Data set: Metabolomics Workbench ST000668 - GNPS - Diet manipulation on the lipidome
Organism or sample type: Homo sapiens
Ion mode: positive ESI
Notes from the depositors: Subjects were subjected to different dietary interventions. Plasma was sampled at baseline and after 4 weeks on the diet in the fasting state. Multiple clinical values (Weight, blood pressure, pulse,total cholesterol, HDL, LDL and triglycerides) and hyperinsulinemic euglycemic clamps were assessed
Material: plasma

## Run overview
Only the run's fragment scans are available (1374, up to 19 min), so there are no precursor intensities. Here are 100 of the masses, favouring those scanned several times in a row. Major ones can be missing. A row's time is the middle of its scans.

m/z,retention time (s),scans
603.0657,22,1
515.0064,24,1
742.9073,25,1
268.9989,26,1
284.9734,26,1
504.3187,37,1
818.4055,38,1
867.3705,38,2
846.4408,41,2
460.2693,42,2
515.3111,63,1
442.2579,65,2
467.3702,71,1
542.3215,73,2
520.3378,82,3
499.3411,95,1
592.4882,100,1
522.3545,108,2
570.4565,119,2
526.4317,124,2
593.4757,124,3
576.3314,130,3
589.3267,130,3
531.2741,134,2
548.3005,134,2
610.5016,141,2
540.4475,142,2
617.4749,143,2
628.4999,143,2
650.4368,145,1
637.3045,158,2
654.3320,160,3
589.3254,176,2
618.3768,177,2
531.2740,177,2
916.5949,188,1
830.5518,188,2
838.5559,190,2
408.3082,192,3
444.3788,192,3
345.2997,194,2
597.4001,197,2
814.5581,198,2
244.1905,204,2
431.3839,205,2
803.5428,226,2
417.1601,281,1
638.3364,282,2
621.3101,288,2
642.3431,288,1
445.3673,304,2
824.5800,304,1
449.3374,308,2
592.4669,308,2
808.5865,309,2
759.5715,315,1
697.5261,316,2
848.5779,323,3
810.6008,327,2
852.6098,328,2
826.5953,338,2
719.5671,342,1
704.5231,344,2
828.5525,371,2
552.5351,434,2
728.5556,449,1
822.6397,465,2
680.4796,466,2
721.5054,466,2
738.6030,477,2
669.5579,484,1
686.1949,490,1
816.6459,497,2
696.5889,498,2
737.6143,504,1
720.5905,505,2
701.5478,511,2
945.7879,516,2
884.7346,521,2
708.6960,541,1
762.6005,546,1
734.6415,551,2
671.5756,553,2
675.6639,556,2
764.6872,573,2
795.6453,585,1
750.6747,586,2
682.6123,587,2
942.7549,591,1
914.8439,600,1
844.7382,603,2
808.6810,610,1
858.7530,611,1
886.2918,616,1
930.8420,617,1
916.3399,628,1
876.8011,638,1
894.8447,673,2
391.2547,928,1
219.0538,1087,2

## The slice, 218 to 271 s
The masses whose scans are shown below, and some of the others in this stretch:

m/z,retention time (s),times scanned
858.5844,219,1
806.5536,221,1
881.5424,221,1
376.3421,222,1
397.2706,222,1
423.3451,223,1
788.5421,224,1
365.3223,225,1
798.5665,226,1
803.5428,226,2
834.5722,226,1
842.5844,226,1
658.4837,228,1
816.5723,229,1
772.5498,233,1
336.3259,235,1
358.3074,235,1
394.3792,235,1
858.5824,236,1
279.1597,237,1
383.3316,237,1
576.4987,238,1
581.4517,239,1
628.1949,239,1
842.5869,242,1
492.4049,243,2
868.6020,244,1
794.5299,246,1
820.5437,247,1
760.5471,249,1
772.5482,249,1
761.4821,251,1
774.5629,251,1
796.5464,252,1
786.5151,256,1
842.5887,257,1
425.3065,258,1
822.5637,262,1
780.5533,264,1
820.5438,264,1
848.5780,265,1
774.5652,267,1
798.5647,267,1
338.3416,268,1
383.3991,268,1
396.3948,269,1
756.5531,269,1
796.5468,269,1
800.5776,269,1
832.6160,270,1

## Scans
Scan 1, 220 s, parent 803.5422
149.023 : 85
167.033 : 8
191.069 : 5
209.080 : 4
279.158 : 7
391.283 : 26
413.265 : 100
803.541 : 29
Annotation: Ion formula probably C48H76NaO8+. (p = 0.87). Class: Benzene and substituted derivatives.
Peak formulas, by exact mass: 149.023 C8H5O3+ | 167.033 C8H7O4+ | 209.080 C11H13O4+ | 413.265 C24H38NaO4+ | 803.541 C48H76NaO8+ precursor

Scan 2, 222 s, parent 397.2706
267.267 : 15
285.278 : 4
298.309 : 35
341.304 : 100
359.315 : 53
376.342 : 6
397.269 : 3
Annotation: Tentatively the lipid MG 18:0 (C21H42O4, [M+K]+). (p = 0.51).
Peak formulas, by exact mass: 267.267 C18H35O+ | 285.278 C18H37O2+ | 341.304 C21H41O3+ (loss of HKO) | 397.269 C21H42KO4+ precursor

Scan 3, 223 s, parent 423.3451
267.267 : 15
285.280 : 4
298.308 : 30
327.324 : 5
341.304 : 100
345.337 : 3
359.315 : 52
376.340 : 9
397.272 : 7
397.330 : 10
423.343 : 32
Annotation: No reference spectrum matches. Ranked ion formulas (unconfirmed): C26H47O4+, score 0.60. The first would be C26H46O4 as [M+H]+. Assuming C26H47O4+: assigned product ions: 397.330 C24H45O4+, 359.315 C21H43O4+, 341.304 C21H41O3+, 327.324 C21H43O2+, 267.267 C18H35O+.

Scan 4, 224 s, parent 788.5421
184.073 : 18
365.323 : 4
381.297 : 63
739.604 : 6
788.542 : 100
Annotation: Likely formula C42H78NO10P ([M+H]+, ion C42H79NO10P+). (p = 0.86). Class: Glycerophospholipids.
Peak formulas, by exact mass: 184.073 C5H15NO4P+ | 381.297 C23H41O4+ | 788.542 C42H79NO10P+ precursor

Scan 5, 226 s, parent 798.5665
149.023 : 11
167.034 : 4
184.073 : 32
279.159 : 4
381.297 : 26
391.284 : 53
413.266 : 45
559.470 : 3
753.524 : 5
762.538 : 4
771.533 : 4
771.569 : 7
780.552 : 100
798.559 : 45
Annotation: Likely formula C44H80NO9P ([M+H]+, ion C44H81NO9P+). (p = 0.87). Class: Glycerophospholipids.
Peak formulas, by exact mass: 149.023 C8H5O3+ | 184.073 C5H15NO4P+ | 279.159 C16H23O4+ | 391.284 C24H39O4+ | 780.552 C44H79NO8P+ (loss of H2O) | 798.559 C44H81NO9P+ precursor

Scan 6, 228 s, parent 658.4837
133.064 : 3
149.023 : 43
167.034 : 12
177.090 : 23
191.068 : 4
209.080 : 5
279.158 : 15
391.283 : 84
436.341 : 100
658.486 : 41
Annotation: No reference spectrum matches. Ranked ion formulas (unconfirmed): C43H64NO4+, score 0.36.

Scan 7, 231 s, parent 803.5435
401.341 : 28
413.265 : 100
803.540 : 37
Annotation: Ion formula probably C48H76NaO8+. (p = 0.88) Class: Steroids and steroid derivatives.

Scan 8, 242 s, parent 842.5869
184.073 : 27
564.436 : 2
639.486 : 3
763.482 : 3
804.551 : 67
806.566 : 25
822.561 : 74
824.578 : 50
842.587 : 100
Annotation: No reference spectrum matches. No confident formula. Precursor loses H2O to 824.578, 2 H2O to 806.566.

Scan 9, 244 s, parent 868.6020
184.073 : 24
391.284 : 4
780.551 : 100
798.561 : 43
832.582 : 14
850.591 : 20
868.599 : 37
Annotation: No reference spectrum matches. No confident formula. Precursor loses H2O to 850.591, 2 H2O to 832.582.

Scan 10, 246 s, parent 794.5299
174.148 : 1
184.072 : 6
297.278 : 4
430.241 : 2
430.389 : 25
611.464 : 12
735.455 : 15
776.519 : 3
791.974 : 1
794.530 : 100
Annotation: Probably PC 34:3;O, C42H78NO9P, as [M+Na]+. (p = 0.73).
Peak formulas, by exact mass: 174.148 C9H20NO2+ | 297.278 C19H37O2+ | 430.389 C25H52NO4+ | 735.455 C39H69NaO9P+ (loss of C3H9N) | 776.519 C42H76NNaO8P+ (loss of H2O) | 794.530 C42H78NNaO9P+ precursor

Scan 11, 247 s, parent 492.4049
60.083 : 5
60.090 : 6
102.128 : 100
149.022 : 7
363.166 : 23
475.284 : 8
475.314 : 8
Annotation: Ion formula probably C30H54NO4+. A better scan would help confirm this. (p = 0.77)

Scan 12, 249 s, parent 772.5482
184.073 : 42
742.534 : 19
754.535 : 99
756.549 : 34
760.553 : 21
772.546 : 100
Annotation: Appears at about the same time as scan 10, and together they fit one molecule, C42H78NO9P, as [M+Na]+ there and [M+H]+ here. Tentatively the lipid PC 34:3;O (C42H78NO9P, [M+H]+). Another ion of the same compound would help confirm this. (p = 0.68).
Peak formulas, by exact mass: 184.073 C5H15NO4P+ | 742.534 C41H77NO8P+ (loss of CH2O) | 754.535 C42H77NO8P+ (loss of H2O) | 772.546 C42H79NO9P+ precursor

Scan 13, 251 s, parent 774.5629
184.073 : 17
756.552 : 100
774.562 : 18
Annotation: Tentatively the lipid PC 34:2;O (C42H80NO9P, [M+H]+). (p = 0.60).
Peak formulas, by exact mass: 184.073 C5H15NO4P+ | 756.552 C42H79NO8P+ (loss of H2O) | 774.562 C42H81NO9P+ precursor

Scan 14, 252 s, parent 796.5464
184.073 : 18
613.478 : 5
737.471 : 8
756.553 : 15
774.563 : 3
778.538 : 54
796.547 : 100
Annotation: Appears at about the same time as scan 13, and the two masses fit one molecule, C42H80NO9P, as [M+H]+ there and [M+Na]+ here. Without that clue: Ion formula probably C44H79NO9P+. (p = 0.58).
Peak formulas, by exact mass: 184.073 C5H15NO4P+ | 737.471 C41H70O9P+ (loss of C3H9N) | 778.538 C44H77NO8P+ (loss of H2O) | 796.547 C44H79NO9P+ precursor

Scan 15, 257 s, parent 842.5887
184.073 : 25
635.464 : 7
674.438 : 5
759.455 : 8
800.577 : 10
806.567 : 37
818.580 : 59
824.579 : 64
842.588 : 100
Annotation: Tentatively the lipid PC 38:4;O2 (C46H84NO10P, [M+H]+). Another ion of the same compound would help confirm this. (p = 0.68).
Peak formulas, by exact mass: 184.073 C5H15NO4P+ | 635.464 C34H68O8P+ | 674.438 C35H65NO9P+ | 800.577 C44H83NO9P+ (loss of C2H2O) | 806.567 C46H81NO8P+ (loss of 2 H2O) | 824.579 C46H83NO9P+ (loss of H2O) | 842.588 C46H85NO10P+ precursor

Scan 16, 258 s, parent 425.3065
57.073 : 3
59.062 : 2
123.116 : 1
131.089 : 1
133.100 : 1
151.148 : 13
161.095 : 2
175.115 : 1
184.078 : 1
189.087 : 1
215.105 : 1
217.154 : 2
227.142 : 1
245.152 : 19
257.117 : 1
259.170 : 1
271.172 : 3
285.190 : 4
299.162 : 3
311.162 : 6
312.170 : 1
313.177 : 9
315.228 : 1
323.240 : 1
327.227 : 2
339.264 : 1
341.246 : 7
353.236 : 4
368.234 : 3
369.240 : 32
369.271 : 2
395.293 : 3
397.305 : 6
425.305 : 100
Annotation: Ion formula probably C28H41O3+. (p = 0.87).
Peak formulas, by exact mass: 133.100 C10H13+ | 151.148 C11H19+ | 161.095 C11H13O+ | 245.152 C16H21O2+ | 257.117 C16H17O3+ | 259.170 C17H23O2+ | 299.162 C19H23O3+ | 311.162 C20H23O3+ | 341.246 C23H33O2+ (loss of C5H8O) | 369.240 C24H33O3+ (loss of C4H8) | 395.293 C27H39O2+ (loss of CH2O) | 425.305 C28H41O3+ precursor

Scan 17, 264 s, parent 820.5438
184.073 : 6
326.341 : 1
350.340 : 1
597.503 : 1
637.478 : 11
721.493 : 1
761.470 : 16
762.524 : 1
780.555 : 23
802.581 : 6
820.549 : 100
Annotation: Likely formula C44H80NO9P ([M+Na]+, ion C44H80NNaO9P+). (p = 0.80). Class: Glycerophospholipids.
Peak formulas, by exact mass: 326.341 C21H44NO+ | 761.470 C41H71NaO9P+ (loss of C3H9N) | 820.549 C44H80NNaO9P+ precursor

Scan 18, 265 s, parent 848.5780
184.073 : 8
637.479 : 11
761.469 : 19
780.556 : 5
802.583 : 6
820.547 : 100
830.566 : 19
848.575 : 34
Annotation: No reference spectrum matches. No confident formula. Precursor loses H2O to 830.566, C2H4 to 820.547.

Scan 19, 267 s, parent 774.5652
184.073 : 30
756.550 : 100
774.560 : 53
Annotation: Probably PC 34:2;O, C42H80NO9P, as [M+H]+. (p = 0.75).
Peak formulas, by exact mass: 184.073 C5H15NO4P+ | 756.550 C42H79NO8P+ (loss of H2O) | 774.560 C42H81NO9P+ precursor

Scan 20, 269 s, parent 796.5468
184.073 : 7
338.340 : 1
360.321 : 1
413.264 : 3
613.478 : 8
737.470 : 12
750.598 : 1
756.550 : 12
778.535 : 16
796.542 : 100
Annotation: Comes out with scan 19, and the two masses fit one molecule, C42H80NO9P, as [M+H]+ there and [M+Na]+ here. Tentatively the lipid PC 34:2;O (C42H80NO9P, [M+Na]+). Another ion of the same compound would help confirm this. (p = 0.68).
Peak formulas, by exact mass: 338.340 C22H44NO+ | 360.321 C22H43NNaO+ | 737.470 C39H71NaO9P+ (loss of C3H9N) | 778.535 C42H78NNaO8P+ (loss of H2O) | 796.542 C42H80NNaO9P+ precursor

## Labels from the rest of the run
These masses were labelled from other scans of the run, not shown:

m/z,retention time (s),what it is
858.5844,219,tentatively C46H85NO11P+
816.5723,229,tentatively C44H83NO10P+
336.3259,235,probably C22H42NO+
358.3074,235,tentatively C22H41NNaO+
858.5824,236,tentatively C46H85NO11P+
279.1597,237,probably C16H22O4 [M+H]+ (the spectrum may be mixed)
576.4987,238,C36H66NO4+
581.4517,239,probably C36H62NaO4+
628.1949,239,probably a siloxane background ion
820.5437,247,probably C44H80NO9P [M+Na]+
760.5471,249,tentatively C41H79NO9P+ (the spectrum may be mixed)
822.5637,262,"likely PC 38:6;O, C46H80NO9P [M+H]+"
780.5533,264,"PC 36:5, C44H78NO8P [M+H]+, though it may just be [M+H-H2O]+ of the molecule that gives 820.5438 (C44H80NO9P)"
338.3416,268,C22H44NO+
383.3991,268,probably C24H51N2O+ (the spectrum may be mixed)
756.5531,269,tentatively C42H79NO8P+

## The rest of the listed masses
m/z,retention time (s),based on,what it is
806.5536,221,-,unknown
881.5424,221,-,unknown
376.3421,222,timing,probably [M+NH4]+ of the molecule that gives 397.2706 (tentatively MG 18:0)
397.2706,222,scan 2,"tentatively MG 18:0, C21H42O4 [M+K]+"
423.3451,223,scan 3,unknown
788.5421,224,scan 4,probably C42H78NO10P [M+H]+
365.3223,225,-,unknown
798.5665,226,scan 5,probably C44H80NO9P [M+H]+
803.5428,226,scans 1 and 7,tentatively C48H76NaO8+
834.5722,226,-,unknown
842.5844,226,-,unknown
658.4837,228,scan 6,unknown
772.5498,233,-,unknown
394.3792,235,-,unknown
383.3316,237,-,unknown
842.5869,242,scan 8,unknown
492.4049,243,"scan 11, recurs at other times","tentatively C30H54NO4+ (perhaps background, or a peak's tail)"
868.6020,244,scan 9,unknown
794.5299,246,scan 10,"likely PC 34:3;O, C42H78NO9P [M+Na]+"
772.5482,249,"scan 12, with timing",probably [M+H]+ of the molecule that gives 794.5299 (likely PC 34:3;O)
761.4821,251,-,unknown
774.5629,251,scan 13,"tentatively PC 34:2;O, C42H80NO9P [M+H]+"
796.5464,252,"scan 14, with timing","tentatively C44H79NO9P+, though it may just be [M+Na]+ of the molecule that gives 774.5629 (tentatively PC 34:2;O)"
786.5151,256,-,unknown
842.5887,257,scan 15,"tentatively PC 38:4;O2, C46H84NO10P [M+H]+"
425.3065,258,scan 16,tentatively C28H41O3+
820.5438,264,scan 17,probably C44H80NO9P [M+Na]+
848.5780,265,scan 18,unknown
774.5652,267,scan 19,"likely PC 34:2;O, C42H80NO9P [M+H]+"
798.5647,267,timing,probably [M+H]+ of the molecule that gives 820.5438 (C44H80NO9P)
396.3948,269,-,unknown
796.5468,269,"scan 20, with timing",probably [M+Na]+ of the molecule that gives 774.5652 (likely PC 34:2;O)
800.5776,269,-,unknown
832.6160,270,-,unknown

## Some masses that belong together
- At 222 s, 2 masses probably come from one molecule, tentatively MG 18:0 (C21H42O4): 397.2706 [M+K]+ and 376.3421 [M+NH4]+.
- At 246 s, 2 masses probably come from one molecule, likely PC 34:3;O (C42H78NO9P): 794.5299 [M+Na]+ and 772.5482 [M+H]+.
- At 264 s, 2 masses probably come from one molecule, C44H80NO9P: 820.5438 [M+Na]+ and 798.5647 [M+H]+.
- At 267 s, 2 masses probably come from one molecule, likely PC 34:2;O (C42H80NO9P): 774.5652 [M+H]+ and 796.5468 [M+Na]+.